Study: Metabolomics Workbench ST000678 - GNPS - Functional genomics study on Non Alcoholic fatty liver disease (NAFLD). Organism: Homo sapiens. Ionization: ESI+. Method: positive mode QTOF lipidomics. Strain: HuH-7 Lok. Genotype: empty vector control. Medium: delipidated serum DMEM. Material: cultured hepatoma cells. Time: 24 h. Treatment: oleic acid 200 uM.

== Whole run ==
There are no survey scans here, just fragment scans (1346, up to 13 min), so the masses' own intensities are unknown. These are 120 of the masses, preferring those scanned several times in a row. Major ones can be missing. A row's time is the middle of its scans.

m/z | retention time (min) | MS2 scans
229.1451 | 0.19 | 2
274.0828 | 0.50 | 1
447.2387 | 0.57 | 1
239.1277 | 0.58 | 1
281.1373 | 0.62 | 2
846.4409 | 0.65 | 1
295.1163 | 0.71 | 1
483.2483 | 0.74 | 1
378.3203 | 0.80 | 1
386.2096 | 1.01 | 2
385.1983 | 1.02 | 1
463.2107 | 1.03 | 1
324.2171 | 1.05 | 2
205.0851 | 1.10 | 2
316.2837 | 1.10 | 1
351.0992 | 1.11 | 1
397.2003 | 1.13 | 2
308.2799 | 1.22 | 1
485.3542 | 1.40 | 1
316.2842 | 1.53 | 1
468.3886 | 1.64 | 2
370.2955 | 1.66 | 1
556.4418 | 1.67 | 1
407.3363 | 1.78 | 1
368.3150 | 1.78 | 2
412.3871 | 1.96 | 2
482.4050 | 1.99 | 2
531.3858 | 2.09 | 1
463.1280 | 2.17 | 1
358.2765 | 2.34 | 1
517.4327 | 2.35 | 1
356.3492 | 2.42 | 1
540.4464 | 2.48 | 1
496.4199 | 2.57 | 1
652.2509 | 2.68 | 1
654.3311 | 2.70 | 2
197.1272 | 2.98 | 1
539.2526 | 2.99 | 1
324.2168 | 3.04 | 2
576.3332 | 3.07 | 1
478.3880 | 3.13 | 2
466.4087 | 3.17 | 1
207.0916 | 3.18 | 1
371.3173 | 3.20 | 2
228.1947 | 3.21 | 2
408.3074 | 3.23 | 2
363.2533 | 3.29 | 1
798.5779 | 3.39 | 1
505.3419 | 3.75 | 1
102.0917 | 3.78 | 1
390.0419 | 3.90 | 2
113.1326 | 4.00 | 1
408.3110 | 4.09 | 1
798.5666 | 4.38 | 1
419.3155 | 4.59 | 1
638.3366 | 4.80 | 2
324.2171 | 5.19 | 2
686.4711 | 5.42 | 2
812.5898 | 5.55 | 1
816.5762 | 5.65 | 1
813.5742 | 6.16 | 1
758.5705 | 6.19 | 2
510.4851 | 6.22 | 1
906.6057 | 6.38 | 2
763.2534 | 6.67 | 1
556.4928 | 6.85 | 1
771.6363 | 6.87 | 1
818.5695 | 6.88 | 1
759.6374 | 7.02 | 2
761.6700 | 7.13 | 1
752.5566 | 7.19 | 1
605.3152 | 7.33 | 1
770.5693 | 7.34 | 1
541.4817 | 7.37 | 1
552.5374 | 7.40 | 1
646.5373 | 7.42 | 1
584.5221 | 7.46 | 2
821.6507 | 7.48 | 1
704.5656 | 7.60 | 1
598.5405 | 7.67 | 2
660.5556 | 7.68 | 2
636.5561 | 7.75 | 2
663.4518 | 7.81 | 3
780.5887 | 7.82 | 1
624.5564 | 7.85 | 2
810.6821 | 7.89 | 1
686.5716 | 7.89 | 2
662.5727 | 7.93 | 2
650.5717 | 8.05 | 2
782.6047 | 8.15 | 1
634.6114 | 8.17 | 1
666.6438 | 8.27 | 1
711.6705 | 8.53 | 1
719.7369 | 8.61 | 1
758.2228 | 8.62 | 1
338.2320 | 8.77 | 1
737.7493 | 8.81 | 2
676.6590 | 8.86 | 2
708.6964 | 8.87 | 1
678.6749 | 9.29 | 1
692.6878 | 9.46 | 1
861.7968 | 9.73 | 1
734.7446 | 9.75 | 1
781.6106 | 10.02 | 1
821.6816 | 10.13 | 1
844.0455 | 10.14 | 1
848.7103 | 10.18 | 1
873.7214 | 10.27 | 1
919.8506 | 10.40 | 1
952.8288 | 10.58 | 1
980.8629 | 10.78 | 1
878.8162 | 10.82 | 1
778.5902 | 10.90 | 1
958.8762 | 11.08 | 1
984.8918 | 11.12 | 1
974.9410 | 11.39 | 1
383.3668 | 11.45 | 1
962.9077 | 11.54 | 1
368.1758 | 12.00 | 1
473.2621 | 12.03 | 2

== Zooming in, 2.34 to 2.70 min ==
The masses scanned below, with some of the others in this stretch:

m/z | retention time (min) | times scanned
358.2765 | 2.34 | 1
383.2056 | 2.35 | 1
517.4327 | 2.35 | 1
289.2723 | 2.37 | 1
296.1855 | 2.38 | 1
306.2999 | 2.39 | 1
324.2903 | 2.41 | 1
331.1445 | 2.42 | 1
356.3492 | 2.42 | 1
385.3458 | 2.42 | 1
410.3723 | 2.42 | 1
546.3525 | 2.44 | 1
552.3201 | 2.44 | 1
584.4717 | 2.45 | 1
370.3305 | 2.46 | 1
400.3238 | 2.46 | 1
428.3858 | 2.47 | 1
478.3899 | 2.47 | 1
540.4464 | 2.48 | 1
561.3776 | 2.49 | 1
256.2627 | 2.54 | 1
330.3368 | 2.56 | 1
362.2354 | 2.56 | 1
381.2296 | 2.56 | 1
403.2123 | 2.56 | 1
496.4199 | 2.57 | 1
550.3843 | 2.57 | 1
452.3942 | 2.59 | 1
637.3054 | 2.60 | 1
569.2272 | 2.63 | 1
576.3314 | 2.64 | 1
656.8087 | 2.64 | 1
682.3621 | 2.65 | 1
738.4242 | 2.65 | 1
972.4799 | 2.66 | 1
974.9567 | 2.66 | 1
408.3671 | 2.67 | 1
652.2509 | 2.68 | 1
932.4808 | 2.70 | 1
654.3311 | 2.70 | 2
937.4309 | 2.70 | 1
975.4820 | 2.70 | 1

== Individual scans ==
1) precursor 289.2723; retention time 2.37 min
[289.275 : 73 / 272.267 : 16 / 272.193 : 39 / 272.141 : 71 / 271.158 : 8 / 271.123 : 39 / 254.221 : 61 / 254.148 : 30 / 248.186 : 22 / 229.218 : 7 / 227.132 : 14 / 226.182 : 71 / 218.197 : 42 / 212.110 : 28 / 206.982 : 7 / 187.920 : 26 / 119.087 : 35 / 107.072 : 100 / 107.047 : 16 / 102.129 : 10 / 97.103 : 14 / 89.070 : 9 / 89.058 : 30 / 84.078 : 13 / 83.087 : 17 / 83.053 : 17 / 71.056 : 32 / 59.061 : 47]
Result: Best ion formula, uncertain: C17H37O3+. A better scan would help confirm this.

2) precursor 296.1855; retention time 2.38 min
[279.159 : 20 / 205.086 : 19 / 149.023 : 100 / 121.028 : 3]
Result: Likely Dibutyl phthalate, CCCCOC(=O)c1ccccc1C(=O)OCCCC or a close isomer (C16H22O4, [M+NH4]+). Class: Benzene and substituted derivatives.
Peaks:
- 279.159: C16H23O4+ (NH3 lost)
- 149.023: C8H5O3+
Possible structures for C16H22O4 [M+NH4]+ (probability):
- Dibutyl phthalate, CCCCOC(=O)c1ccccc1C(=O)OCCCC 0.45
- Diisobutyl phthalate, CC(C)COC(=O)c1ccccc1C(=O)OCC(C)C 0.03
- none of these 0.52

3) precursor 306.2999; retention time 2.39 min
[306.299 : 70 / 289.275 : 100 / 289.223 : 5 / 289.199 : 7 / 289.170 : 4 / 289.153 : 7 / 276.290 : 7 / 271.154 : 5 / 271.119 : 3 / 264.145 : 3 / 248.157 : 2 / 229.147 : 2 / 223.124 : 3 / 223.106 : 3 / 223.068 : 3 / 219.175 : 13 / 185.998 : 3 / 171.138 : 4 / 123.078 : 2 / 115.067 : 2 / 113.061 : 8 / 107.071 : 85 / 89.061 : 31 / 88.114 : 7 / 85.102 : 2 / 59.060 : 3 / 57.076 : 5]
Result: Precursor loses NH3 to 289.275. Low-mass fragments fit 107.071 C4H11O3+. Formula: undetermined. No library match.

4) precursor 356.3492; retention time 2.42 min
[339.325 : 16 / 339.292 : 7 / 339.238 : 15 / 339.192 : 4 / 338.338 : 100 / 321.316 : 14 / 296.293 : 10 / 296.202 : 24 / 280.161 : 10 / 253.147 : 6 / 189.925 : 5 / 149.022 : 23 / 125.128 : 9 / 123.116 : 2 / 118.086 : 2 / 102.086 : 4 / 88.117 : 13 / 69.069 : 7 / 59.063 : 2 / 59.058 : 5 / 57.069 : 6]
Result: Precursor loses H2O to 338.338. Low-mass fragments fit 69.069 C5H9+, 57.069 C4H9+. Formula: undetermined. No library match.

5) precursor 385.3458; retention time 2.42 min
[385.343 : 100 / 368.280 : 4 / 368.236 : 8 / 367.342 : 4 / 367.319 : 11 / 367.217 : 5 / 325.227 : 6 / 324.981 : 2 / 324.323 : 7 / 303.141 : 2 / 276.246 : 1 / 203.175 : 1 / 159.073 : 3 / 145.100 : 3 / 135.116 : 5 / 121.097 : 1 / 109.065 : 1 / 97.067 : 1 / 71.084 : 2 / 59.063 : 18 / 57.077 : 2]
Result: Best ion formula, uncertain: C27H45O+. A better scan would help confirm this.

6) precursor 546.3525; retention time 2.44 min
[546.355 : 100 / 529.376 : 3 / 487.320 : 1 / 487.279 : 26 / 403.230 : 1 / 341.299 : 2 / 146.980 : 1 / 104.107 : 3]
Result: Tentatively the lipid LPC 18:0 (C26H54NO7P, [M+Na]+).
Peaks:
- 546.355: C26H54NNaO7P+ (precursor)
- 487.279: C23H45NaO7P+ (C3H9N lost)
- 104.107: C5H14NO+

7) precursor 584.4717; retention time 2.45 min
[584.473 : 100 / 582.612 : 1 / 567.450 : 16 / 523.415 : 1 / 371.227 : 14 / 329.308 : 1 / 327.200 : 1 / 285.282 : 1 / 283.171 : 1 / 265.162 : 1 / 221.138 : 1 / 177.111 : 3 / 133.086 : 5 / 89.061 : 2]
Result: Ion C30H66NO9+, likely [M+NH4]+ of C30H62O9; structure open.
Peaks:
- 584.473: C30H66NO9+ (precursor)
- 567.450: C30H63O9+ (NH3 lost)
- 371.227: C16H35O9+
- 327.200: C14H31O8+
- 221.138: C10H21O5+
- 177.111: C8H17O4+
- 133.086: C6H13O3+
- 89.061: C4H9O2+
Possible structures for C30H62O9 [M+NH4]+ (probability):
- CCCCCCCCCCCCCCOCCOCCOCCOCCOCCOCCOCCOCCO 0.43
- CCCCCCCCCCCCC(C)OCCOCCOCCOCCOCCOCCOCCOCCO (in silico) 0.05
- none of these 0.52

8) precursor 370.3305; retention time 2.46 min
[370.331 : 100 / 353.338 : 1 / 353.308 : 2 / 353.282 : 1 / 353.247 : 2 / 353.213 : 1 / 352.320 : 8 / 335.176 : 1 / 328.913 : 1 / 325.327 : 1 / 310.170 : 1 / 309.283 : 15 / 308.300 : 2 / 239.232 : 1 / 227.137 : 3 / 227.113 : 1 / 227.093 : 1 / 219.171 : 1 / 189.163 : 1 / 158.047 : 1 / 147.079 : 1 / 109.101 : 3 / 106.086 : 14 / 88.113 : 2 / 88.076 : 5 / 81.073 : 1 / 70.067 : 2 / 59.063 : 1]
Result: Best ion formula, uncertain: C22H44NO3+. A better scan would help confirm this.
Peaks:
- 370.331: C22H44NO3+ (precursor)
- 352.320: C22H42NO2+ (H2O lost)
- 189.163: C14H21+
- 109.101: C8H13+
- 106.086: C4H12NO2+
- 88.076: C4H10NO+

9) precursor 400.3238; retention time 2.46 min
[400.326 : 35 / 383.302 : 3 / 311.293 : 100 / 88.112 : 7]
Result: Best ion formula, uncertain: C23H46NO2S+.
Peaks:
- 400.326: C23H46NO2S+ (precursor)
- 311.293: C20H39O2+ (C3H7NS lost)
- 88.112: C5H14N+

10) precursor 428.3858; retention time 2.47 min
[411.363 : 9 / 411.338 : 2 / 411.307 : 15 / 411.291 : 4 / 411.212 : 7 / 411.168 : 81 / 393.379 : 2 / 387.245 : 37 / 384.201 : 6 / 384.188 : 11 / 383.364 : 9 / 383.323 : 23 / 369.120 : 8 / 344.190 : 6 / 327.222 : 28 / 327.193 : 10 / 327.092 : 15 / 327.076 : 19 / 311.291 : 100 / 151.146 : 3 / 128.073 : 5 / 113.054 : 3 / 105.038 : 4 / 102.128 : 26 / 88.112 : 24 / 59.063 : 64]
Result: Low-mass fragments fit 102.128 C6H16N+, 88.112 C5H14N+. Formula: undetermined. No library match.

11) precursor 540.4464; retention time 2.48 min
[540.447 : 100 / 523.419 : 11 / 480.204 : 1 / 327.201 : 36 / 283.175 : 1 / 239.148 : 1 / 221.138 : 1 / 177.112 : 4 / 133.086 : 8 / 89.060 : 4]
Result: Ion C28H62NO8+, likely [M+NH4]+ of C28H58O8; structure open.
Peaks:
- 540.447: C28H62NO8+ (precursor)
- 523.419: C28H59O8+ (NH3 lost)
- 327.201: C14H31O8+
Possible structures for C28H58O8 [M+NH4]+ (probability):
- CCCCCCCCCCCCCCOCCOCCOCCOCCOCCOCCOCCO 0.26
- CCCCCCCCCCCCC(C)OCCOCCOCCOCCOCCOCCOCCO (in silico) 0.06
- none of these 0.68

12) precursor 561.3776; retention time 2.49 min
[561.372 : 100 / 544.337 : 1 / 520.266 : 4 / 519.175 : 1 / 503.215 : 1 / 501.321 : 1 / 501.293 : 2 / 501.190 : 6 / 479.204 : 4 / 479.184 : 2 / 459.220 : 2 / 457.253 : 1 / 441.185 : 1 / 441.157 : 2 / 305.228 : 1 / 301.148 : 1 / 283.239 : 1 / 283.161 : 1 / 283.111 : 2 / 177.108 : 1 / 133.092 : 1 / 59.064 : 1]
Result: Comes out with scan 11, and the two masses fit one molecule, C28H58O8, as [M+NH4]+ there and [M+K]+ here. So this ion is probably C28H58KO8+.

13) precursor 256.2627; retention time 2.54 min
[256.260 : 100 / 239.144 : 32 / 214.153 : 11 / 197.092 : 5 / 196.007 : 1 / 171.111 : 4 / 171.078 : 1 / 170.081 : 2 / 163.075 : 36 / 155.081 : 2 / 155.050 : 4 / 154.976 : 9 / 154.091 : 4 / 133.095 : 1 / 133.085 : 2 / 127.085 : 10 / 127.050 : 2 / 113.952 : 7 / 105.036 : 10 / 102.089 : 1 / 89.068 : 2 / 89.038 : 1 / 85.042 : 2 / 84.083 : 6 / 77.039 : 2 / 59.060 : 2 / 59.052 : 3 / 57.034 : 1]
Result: Formula: undetermined. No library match.

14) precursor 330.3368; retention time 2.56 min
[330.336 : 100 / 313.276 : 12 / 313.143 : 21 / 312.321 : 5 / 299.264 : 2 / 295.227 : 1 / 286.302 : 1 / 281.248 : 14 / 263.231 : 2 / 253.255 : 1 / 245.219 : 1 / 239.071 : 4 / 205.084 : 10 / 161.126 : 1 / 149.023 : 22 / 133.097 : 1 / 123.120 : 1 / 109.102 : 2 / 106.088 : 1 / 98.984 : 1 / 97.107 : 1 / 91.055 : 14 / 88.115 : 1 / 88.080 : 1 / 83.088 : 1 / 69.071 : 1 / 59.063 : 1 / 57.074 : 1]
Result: Best ion formula, uncertain: C20H44NO2+.

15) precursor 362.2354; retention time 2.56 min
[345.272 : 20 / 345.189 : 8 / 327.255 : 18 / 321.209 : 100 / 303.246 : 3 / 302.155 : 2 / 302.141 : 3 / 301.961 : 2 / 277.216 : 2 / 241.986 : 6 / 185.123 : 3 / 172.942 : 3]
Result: Formula candidates: C18H36NO4S+, score 0.15. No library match.

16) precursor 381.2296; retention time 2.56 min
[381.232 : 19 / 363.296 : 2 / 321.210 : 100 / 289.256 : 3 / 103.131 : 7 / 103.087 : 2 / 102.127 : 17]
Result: Precursor loses C2H4O2 to 321.210. Low-mass fragments fit 102.127 C6H16N+. Formula candidates: C22H29N4O2+, score 0.09. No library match.

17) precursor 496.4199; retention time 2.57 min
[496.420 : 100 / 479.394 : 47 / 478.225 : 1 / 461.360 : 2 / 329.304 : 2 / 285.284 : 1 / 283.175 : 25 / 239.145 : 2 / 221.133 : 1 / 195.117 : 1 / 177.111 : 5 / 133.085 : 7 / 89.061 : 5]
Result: Ion C26H58NO7+, likely [M+NH4]+ of C26H54O7; structure open. Class: Organooxygen compounds.
Peaks:
- 496.420: C26H58NO7+ (precursor)
- 479.394: C26H55O7+ (NH3 lost)
- 283.175: C12H27O7+

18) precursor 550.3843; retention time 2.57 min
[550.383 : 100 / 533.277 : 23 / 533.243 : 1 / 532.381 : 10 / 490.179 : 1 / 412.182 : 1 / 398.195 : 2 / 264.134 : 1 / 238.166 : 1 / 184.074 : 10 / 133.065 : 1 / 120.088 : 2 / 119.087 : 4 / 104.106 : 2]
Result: Level 3: LPC 20:1 | C28H56NO7P | [M+H]+.
Peaks:
- 550.383: C28H57NO7P+ (precursor)
- 184.074: C5H15NO4P+
- 133.065: C9H9O+
- 104.106: C5H14NO+

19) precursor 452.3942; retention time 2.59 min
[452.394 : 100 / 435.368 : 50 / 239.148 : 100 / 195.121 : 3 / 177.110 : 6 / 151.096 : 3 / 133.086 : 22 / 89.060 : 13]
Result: Ion C24H54NO6+, likely [M+NH4]+ of C24H50O6; structure open.
Peaks:
- 452.394: C24H54NO6+ (precursor)
- 435.368: C24H51O6+ (NH3 lost)
- 239.148: C10H23O6+
Possible structures for C24H50O6 [M+NH4]+ (probability):
- CCCCCCCCCCCCCCOCCOCCOCCOCCOCCO 0.43
- CCCCCCCCCCCCC(C)OCCOCCOCCOCCOCCO (in silico) 0.05
- none of these 0.52

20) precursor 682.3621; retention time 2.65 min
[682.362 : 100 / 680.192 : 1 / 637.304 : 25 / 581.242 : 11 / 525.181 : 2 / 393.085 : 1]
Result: Precursor loses C2H7N to 637.304. Formula candidates: C31H56NO15+, score 0.29. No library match.

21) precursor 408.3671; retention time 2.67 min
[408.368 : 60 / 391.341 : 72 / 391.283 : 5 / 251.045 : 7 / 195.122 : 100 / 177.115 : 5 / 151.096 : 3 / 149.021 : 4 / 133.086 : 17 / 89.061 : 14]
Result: Tentatively 2-[2-[2-(2-tetradecoxyethoxy)ethoxy]ethoxy]ethanol, CCCCCCCCCCCCCCOCCOCCOCCOCCO or a related isomer (C22H46O5, [M+NH4]+). Class: Organooxygen compounds.
Peaks:
- 408.368: C22H50NO5+ (precursor)
- 391.341: C22H47O5+ (NH3 lost)
- 195.122: C8H19O5+

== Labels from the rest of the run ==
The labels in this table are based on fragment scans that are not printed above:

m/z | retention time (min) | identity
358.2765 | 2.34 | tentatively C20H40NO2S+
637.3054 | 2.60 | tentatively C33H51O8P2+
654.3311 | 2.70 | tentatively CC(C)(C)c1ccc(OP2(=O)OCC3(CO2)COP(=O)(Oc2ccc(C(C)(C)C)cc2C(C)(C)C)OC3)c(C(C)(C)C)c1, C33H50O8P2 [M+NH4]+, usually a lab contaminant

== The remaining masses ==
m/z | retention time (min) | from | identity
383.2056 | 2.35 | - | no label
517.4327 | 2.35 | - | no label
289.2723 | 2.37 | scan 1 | tentatively C17H37O3+
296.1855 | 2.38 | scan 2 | likely Dibutyl phthalate or an isomer, C16H22O4 [M+NH4]+, usually a lab contaminant
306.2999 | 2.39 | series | likely an ethoxylated polymer, one of a series 44.026 Da apart in neutral mass
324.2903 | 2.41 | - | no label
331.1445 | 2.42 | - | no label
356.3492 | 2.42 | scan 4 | no label
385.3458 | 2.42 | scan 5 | tentatively C27H45O+
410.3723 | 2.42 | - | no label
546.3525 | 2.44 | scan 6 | tentatively LPC 18:0, C26H54NO7P [M+Na]+
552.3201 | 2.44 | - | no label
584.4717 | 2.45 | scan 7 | probably C30H62O9 [M+NH4]+, in a PEG-type series, so probably a contaminant
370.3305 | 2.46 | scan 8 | tentatively C22H44NO3+
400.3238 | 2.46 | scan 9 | tentatively C23H46NO2S+
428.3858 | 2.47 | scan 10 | no label
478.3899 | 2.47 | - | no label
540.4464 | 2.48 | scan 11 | probably C28H58O8 [M+NH4]+, in a PEG-type series, so probably a contaminant
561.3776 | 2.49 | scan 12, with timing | probably [M+K]+ of the molecule that gives 540.4464 (C28H58O8), in a PEG-type series, so probably a contaminant
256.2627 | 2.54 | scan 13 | no label
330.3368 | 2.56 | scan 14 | tentatively C20H44NO2+
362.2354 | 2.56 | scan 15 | no label
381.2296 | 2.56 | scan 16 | no label
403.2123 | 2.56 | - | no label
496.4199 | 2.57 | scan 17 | probably C26H54O7 [M+NH4]+, in a PEG-type series, so probably a contaminant
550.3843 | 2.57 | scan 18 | LPC 20:1, C28H56NO7P [M+H]+
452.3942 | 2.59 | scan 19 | probably C24H50O6 [M+NH4]+, in a PEG-type series, so probably a contaminant
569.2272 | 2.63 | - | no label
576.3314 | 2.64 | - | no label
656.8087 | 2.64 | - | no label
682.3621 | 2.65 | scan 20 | no label
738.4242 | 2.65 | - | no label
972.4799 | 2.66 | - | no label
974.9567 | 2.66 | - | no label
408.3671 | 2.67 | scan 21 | tentatively 2-[2-[2-(2-tetradecoxyethoxy)ethoxy]ethoxy]ethanol or an isomer, C22H46O5 [M+NH4]+, usually a lab contaminant
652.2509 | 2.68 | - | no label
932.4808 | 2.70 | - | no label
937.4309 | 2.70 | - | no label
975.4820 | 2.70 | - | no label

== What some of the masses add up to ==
- At 2.48 min, 2 masses probably come from one molecule, C28H58O8, in a PEG-type series, so probably a contaminant: 540.4464 [M+NH4]+ and 561.3776 [M+K]+.